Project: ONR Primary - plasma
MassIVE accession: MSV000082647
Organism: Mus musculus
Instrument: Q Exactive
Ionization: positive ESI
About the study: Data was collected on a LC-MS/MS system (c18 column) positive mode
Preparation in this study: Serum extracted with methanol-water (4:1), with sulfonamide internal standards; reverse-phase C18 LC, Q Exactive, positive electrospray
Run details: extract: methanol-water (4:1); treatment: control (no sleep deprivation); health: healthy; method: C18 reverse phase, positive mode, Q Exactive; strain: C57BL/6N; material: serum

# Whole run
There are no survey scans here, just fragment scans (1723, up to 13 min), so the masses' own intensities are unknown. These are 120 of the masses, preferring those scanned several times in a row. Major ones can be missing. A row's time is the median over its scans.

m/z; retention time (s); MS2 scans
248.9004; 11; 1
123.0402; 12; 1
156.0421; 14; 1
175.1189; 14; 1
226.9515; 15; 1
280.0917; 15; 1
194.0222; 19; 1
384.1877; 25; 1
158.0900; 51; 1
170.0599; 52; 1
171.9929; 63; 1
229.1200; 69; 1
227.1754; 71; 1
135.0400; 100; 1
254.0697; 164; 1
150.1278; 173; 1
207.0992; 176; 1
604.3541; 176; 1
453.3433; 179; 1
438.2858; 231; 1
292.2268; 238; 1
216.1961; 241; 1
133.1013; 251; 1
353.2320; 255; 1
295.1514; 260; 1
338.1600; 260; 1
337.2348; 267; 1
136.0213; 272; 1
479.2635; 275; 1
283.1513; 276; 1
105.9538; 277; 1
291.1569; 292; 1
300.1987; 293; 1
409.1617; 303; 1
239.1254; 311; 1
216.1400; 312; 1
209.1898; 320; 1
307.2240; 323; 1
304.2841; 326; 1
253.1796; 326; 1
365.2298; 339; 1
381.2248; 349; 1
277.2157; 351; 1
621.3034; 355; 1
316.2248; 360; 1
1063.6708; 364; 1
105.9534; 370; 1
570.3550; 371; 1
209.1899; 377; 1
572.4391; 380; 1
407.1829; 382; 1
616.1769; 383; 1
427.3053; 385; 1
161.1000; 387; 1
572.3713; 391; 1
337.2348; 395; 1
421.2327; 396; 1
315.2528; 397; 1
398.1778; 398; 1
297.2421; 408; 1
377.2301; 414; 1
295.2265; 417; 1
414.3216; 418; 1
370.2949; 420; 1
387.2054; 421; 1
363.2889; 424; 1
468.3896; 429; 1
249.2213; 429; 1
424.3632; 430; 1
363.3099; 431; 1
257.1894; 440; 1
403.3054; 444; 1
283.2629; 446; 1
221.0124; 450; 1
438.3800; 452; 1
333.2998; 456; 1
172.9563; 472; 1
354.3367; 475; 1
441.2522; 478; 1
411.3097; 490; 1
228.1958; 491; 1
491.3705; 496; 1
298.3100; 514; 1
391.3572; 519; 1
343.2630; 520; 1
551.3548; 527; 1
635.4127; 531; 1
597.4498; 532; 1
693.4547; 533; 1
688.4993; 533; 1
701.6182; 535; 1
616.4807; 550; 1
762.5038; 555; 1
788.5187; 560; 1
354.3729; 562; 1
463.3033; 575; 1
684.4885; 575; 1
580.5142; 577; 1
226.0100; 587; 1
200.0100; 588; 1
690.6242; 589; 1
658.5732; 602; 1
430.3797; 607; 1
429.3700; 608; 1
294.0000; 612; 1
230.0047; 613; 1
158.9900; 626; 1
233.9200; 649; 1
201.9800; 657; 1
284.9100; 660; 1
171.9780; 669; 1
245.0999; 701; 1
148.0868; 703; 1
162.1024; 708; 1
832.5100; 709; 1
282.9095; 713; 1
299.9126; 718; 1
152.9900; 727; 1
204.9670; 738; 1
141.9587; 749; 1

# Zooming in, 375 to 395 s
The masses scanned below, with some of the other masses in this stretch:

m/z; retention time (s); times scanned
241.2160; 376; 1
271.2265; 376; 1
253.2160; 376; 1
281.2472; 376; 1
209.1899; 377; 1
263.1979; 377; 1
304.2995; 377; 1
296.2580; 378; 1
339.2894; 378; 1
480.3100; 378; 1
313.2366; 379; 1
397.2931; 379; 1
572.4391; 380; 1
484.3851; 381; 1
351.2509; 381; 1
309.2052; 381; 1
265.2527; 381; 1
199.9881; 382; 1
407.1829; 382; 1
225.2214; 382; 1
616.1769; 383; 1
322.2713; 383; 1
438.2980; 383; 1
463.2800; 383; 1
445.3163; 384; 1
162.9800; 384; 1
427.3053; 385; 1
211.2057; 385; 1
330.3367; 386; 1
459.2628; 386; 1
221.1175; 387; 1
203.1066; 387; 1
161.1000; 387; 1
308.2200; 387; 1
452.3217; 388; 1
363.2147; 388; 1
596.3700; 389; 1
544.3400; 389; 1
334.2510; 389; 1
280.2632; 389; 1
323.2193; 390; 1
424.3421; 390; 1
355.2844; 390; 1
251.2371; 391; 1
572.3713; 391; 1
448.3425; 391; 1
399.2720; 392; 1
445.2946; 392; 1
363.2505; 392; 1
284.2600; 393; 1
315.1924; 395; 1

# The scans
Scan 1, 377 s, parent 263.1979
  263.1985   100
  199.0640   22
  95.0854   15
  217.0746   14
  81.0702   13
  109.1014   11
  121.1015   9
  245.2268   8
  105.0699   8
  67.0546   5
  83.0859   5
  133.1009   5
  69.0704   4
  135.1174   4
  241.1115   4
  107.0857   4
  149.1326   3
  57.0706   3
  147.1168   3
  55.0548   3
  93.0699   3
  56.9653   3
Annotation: Composition C15H28NaO2+; not identified further. Another ion of the same compound would help confirm this. (p = 0.97).
Peak assignments:
263.1985 precursor
149.1326 C11H17+
135.1174 C10H15+
133.1009 C10H13+
121.1015 C9H13+
109.1014 C8H13+
107.0857 C8H11+
105.0699 C8H9+
95.0854 C7H11+
93.0699 C7H9+
83.0859 C6H11+
81.0702 C6H9+
69.0704 C5H9+
67.0546 C5H7+
57.0706 C4H9+
55.0548 C4H7+

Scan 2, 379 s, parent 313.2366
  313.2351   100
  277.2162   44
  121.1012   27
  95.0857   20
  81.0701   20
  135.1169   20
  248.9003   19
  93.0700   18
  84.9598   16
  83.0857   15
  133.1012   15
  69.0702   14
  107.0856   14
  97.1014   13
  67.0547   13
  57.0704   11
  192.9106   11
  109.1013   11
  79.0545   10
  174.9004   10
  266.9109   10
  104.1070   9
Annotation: Losses from the precursor: 2 H2O to 277.2162. Low-mass fragments fit 135.1169 C10H15+, 121.1012 C9H13+, 109.1013 C8H13+, 107.0856 C8H11+, 104.1070 C5H14NO+, 97.1014 C7H13+, 95.0857 C7H11+, 93.0700 C7H9+, 83.0857 C6H11+, 81.0701 C6H9+, 79.0545 C6H7+, 69.0702 C5H9+, 67.0547 C5H7+, 57.0704 C4H9+. Possible markers: 104.1070 (choline). Formula: undetermined. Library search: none.

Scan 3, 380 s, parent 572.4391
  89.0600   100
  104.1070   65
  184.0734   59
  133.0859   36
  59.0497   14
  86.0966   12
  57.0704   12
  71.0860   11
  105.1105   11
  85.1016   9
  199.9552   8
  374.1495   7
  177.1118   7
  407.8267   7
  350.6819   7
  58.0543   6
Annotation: Low-mass fragments fit 133.0859 C6H13O3+, 104.1070 C5H14NO+, 89.0600 C4H9O2+, 86.0966 C5H12N+, 85.1016 C6H13+, 71.0860 C5H11+, 59.0497 C3H7O+, 57.0704 C4H9+. Possible markers: 133.0859 (polyethylene glycol unit), 104.1070 (choline), 89.0600 (polyethylene glycol unit). Formula: undetermined. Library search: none.

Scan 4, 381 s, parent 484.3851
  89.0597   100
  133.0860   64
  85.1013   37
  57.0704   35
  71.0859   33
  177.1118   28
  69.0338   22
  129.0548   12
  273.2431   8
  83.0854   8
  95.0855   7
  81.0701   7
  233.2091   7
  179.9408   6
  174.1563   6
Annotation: [M+NH4]+ of C24H50O8; a weak lead is CCCCCCCCCCOCCOCCOCCOCCOCCOCCOCCO or something close to it. (p = 0.64).
Peak assignments:
177.1118 C8H17O4+
133.0860 C6H13O3+
129.0548 C6H9O3+
95.0855 C7H11+
89.0597 C4H9O2+
85.1013 C6H13+
83.0854 C6H11+
81.0701 C6H9+
71.0859 C5H11+
69.0338 C4H5O+
57.0704 C4H9+

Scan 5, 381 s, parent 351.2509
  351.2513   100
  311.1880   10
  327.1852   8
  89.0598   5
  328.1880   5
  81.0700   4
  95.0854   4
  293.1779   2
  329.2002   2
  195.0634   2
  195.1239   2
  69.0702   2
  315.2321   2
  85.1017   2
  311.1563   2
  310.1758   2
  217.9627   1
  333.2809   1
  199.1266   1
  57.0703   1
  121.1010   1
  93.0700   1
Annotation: Composition C19H36NaO4+; not identified further. This scan alone may not settle the call.

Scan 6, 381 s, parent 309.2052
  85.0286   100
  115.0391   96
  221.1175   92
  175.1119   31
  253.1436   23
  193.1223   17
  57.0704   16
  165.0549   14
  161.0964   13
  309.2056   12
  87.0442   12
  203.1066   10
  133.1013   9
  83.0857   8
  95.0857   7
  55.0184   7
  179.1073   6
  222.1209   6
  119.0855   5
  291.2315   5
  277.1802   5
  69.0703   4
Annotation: C18H29O4+; most likely C18H28O4 as [M+H]+. No structure assigned. (p = 0.83).
Peak assignments:
309.2056 precursor
277.1802 C17H25O3+
253.1436 C14H21O4+
221.1175 C13H17O3+
193.1223 C12H17O2+
179.1073 C11H15O2+
175.1119 C12H15O+
165.0549 C9H9O3+
161.0964 C11H13O+
133.1013 C10H13+
119.0855 C9H11+
115.0391 C5H7O3+
95.0857 C7H11+
87.0442 C4H7O2+
85.0286 C4H5O2+
83.0857 C6H11+
69.0703 C5H9+
57.0704 C4H9+
55.0184 C3H3O+

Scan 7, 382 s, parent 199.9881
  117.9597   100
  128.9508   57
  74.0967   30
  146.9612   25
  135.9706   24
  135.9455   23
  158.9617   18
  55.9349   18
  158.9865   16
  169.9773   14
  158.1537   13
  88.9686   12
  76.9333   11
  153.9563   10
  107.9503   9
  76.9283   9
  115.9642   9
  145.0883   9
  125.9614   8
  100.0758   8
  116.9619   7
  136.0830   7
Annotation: Likely inorganic or metal-containing ion. (p = 0.80)

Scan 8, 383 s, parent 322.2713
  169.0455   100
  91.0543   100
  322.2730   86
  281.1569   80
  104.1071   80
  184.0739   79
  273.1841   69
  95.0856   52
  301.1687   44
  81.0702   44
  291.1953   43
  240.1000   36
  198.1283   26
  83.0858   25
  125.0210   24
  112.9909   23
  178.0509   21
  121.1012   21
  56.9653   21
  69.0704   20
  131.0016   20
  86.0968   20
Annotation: Low-mass fragments fit 121.1012 C9H13+, 104.1071 C5H14NO+, 95.0856 C7H11+, 91.0543 C7H7+, 86.0968 C5H12N+, 83.0858 C6H11+, 81.0702 C6H9+, 69.0704 C5H9+. Possible markers: 104.1071 (choline), 91.0543 (benzyl or tropylium). Formula: undetermined. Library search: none.

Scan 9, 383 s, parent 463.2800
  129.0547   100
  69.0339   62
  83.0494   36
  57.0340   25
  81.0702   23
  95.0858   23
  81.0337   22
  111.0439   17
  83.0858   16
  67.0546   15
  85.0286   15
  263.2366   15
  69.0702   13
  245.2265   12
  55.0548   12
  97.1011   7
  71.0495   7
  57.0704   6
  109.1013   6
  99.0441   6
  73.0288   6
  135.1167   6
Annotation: Low-mass fragments fit 135.1167 C10H15+, 129.0547 C6H9O3+, 111.0439 C6H7O2+, 109.1013 C8H13+, 99.0441 C5H7O2+, 97.1011 C7H13+, 95.0858 C7H11+, 85.0286 C4H5O2+, 83.0858 C6H11+, 83.0494 C5H7O+, 81.0702 C6H9+, 81.0337 C5H5O+, 73.0288 C3H5O2+, 71.0495 C4H7O+, 69.0702 C5H9+, 69.0339 C4H5O+, 67.0546 C5H7+, 57.0704 C4H9+, 57.0340 C3H5O+, 55.0548 C4H7+. Formula: undetermined. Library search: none.

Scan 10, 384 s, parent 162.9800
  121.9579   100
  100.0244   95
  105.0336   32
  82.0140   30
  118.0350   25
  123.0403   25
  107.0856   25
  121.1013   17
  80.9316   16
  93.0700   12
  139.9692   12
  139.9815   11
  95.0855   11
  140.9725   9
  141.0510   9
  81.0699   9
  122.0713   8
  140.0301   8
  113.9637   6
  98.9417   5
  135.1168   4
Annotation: Formula: undetermined. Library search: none.

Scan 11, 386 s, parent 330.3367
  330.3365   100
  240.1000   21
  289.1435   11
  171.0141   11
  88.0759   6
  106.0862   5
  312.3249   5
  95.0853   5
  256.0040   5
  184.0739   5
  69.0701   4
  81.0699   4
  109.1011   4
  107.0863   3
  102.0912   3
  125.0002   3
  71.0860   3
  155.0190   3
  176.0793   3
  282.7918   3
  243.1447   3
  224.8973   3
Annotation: Ion formula probably C20H44NO2+.

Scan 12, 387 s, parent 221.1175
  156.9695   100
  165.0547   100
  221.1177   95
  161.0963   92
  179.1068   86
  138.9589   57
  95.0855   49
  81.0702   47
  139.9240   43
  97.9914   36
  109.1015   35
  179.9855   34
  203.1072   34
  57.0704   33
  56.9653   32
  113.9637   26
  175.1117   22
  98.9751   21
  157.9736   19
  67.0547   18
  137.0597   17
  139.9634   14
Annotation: Ion formula probably C13H17O3+. (p = 0.56).
Peak assignments:
221.1177 precursor
203.1072 C13H15O2+
179.1068 C11H15O2+
175.1117 C12H15O+
165.0547 C9H9O3+
161.0963 C11H13O+
137.0597 C8H9O2+
109.1015 C8H13+
95.0855 C7H11+
81.0702 C6H9+
67.0547 C5H7+
57.0704 C4H9+

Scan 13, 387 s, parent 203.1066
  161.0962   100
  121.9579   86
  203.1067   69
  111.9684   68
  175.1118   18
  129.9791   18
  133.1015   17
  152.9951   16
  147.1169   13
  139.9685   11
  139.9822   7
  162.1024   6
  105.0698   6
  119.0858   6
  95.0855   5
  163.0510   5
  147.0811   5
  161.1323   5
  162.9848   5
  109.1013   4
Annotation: Composition C13H15O2+; not identified further. Another ion of the same compound would help confirm this.

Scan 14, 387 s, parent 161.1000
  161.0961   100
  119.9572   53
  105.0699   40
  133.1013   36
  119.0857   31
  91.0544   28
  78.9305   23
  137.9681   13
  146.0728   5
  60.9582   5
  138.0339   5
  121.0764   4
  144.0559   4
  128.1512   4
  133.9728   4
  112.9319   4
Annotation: Formula: undetermined. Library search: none.

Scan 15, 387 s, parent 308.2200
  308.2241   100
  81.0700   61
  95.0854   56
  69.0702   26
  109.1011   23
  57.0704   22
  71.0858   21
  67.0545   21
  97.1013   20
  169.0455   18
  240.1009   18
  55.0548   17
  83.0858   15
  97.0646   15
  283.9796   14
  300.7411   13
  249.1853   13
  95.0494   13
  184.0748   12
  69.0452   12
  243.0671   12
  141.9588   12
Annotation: Low-mass fragments fit 109.1011 C8H13+, 97.1013 C7H13+, 97.0646 C6H9O+, 95.0854 C7H11+, 95.0494 C6H7O+, 83.0858 C6H11+, 81.0700 C6H9+, 71.0858 C5H11+, 69.0702 C5H9+, 69.0452 C3H5N2+, 67.0545 C5H7+, 57.0704 C4H9+, 55.0548 C4H7+. Formula: undetermined. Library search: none.

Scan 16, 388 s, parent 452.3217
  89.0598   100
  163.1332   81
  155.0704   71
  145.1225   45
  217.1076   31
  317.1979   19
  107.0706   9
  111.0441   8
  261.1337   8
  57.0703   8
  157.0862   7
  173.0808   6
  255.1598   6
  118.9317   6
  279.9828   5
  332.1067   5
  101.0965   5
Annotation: Likely Bis[2-(2-butoxyethoxy)ethyl] hexandioate, CCCCOCCOCCOC(=O)CCCCC(=O)OCCOCCOCCCC (C22H42O8, [M+NH4]+). (p = 0.70).
Peak assignments:
217.1076 C10H17O5+
173.0808 C8H13O4+
163.1332 C8H19O3+ (piece *OCCOCCOCCCC)
157.0862 C8H13O3+
155.0704 C8H11O3+
145.1225 C8H17O2+ (piece *CCOCCOCCCC)
111.0441 C6H7O2+
107.0706 C4H11O3+
101.0965 C6H13O+ (piece *CCOCCCC)
89.0598 C4H9O2+
57.0703 C4H9+ (piece *CCCC)
Structure candidates for C22H42O8 [M+NH4]+, most likely first:
Bis[2-(2-butoxyethoxy)ethyl] hexandioate, CCCCOCCOCCOC(=O)CCCCC(=O)OCCOCCOCCCC 0.70
bis[2-(2-butoxyethoxy)ethyl] 2-propylpropanedioate, CCCCOCCOCCOC(=O)C(CCC)C(=O)OCCOCCOCCCC 0.03
none of these 0.27

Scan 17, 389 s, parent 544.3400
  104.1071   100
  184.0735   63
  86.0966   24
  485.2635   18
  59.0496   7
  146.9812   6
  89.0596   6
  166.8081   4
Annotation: Likely the lipid LPC 20:4 (C28H50NO7P, [M+H]+). (p = 0.90).
Peak assignments:
184.0735 C5H15NO4P+
104.1071 C5H14NO+
86.0966 C5H12N+
59.0496 C3H7O+

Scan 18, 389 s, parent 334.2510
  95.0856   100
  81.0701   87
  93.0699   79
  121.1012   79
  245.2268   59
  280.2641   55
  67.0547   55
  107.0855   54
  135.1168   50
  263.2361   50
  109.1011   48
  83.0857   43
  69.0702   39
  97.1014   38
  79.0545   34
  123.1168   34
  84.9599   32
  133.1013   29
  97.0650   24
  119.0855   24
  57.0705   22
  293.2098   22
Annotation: Low-mass fragments fit 135.1168 C10H15+, 133.1013 C10H13+, 123.1168 C9H15+, 121.1012 C9H13+, 119.0855 C9H11+, 109.1011 C8H13+, 107.0855 C8H11+, 97.1014 C7H13+, 97.0650 C6H9O+, 95.0856 C7H11+, 93.0699 C7H9+, 83.0857 C6H11+, 81.0701 C6H9+, 79.0545 C6H7+, 69.0702 C5H9+, 67.0547 C5H7+, 57.0705 C4H9+. Formula: undetermined. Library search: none.

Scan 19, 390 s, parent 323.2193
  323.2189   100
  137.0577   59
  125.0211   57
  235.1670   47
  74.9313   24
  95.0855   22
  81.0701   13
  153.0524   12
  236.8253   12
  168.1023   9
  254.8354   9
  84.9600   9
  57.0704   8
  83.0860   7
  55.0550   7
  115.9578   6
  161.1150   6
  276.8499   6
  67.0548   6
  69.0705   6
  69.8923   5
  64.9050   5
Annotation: Ion formula probably C17H32NaO4+. This scan alone may not settle the call. (p = 0.70).
Peak assignments:
323.2189 precursor
235.1670 C13H24NaO2+
153.0524 C6H10NaO3+
137.0577 C6H10NaO2+
125.0211 C4H6NaO3+
95.0855 C7H11+
83.0860 C6H11+
81.0701 C6H9+
69.0705 C5H9+
67.0548 C5H7+
57.0704 C4H9+
55.0550 C4H7+

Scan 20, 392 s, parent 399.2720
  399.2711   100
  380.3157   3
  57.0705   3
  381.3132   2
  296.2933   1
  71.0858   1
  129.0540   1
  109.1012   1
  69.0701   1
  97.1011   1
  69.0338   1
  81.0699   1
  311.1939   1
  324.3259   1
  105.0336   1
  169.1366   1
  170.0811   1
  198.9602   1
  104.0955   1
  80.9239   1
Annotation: Low-mass fragments fit 170.0811 C8H12NO3+, 109.1012 C8H13+, 97.1011 C7H13+, 81.0699 C6H9+, 71.0858 C5H11+, 69.0701 C5H9+, 69.0338 C4H5O+, 57.0705 C4H9+. Formula: undetermined. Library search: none.

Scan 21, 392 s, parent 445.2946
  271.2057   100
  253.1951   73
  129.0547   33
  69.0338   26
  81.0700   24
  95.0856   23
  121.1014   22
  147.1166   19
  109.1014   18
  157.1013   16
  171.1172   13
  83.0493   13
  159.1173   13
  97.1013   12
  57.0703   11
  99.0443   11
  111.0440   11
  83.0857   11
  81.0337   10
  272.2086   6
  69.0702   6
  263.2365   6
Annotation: Ion formula probably C27H41O5+. This scan alone may not settle the call. (p = 0.87).
Peak assignments:
271.2057 C19H27O+
263.2365 C18H31O+
253.1951 C19H25+
171.1172 C13H15+
159.1173 C12H15+
157.1013 C12H13+
147.1166 C11H15+
129.0547 C6H9O3+
121.1014 C9H13+
111.0440 C6H7O2+
109.1014 C8H13+
99.0443 C5H7O2+
97.1013 C7H13+
95.0856 C7H11+
83.0857 C6H11+
83.0493 C5H7O+
81.0700 C6H9+
81.0337 C5H5O+
69.0702 C5H9+
69.0338 C4H5O+
57.0703 C4H9+

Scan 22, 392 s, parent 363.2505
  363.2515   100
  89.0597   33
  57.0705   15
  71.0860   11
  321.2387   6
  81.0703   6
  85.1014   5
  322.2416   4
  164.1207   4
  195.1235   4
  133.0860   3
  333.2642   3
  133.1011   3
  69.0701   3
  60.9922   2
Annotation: Low-mass fragments fit 133.1011 C10H13+, 133.0860 C6H13O3+, 89.0597 C4H9O2+, 85.1014 C6H13+, 81.0703 C6H9+, 71.0860 C5H11+, 69.0701 C5H9+, 57.0705 C4H9+. Possible markers: 89.0597 (polyethylene glycol unit). Tentative formulas, best first: C20H36NaO4+, score 0.14. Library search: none.

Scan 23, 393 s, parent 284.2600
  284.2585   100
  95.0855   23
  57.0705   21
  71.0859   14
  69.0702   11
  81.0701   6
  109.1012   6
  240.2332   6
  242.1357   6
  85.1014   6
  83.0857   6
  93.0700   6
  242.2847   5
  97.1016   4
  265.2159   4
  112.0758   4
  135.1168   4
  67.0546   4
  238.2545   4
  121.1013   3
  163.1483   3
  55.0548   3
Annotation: Ion formula probably C17H34NO2+. (p = 0.79).
Peak assignments:
284.2585 precursor
240.2332 C15H30NO+
135.1168 C10H15+
121.1013 C9H13+
112.0758 C6H10NO+
109.1012 C8H13+
97.1016 C7H13+
95.0855 C7H11+
93.0700 C7H9+
85.1014 C6H13+
83.0857 C6H11+
81.0701 C6H9+
71.0859 C5H11+
69.0702 C5H9+
67.0546 C5H7+
57.0705 C4H9+
55.0548 C4H7+

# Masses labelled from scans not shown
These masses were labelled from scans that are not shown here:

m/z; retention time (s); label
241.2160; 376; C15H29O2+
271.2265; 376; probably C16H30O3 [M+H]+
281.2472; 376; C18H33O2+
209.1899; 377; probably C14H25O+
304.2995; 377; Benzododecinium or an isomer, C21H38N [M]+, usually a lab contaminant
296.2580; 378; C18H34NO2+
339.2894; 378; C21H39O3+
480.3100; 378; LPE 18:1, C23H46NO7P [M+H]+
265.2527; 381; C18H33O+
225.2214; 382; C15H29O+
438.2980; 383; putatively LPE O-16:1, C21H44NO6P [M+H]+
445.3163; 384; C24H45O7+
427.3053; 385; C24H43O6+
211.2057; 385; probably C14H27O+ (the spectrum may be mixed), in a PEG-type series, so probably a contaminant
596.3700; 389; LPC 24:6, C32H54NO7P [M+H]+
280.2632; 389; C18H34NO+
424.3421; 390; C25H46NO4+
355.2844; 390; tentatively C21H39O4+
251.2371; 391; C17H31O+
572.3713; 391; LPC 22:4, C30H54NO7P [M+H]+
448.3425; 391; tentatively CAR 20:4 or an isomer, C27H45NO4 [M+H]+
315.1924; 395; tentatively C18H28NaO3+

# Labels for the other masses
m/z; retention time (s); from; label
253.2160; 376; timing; probably [M+H-H2O]+ of the molecule that gives 271.2265 (C16H30O3)
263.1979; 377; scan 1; probably C15H28NaO2+
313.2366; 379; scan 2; unknown
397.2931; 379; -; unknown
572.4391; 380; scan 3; unknown
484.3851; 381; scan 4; tentatively CCCCCCCCCCOCCOCCOCCOCCOCCOCCOCCO or an isomer, C24H50O8 [M+NH4]+, usually a lab contaminant
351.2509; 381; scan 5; probably C19H36NaO4+
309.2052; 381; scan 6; probably C18H28O4 [M+H]+
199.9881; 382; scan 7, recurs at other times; probably an inorganic or metal-containing ion (perhaps background, or a peak's tail)
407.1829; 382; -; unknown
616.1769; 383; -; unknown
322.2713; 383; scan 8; unknown
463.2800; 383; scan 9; unknown
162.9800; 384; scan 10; unknown
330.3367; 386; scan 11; tentatively C20H44NO2+
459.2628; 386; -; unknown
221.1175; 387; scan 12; tentatively C13H17O3+
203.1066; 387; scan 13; probably C13H15O2+
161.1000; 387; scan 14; unknown
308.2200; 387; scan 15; unknown
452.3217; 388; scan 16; likely Bis[2-(2-butoxyethoxy)ethyl] hexandioate, C22H42O8 [M+NH4]+, usually a lab contaminant
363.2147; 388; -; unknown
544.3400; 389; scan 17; likely LPC 20:4, C28H50NO7P [M+H]+
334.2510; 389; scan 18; unknown
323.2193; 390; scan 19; tentatively C17H32NaO4+
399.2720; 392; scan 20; unknown
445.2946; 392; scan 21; tentatively C27H41O5+
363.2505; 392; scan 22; unknown
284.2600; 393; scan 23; tentatively C17H34NO2+

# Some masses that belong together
- At 376 s, 2 masses probably come from one molecule, C16H30O3: 271.2265 [M+H]+ and 253.2160 [M+H-H2O]+.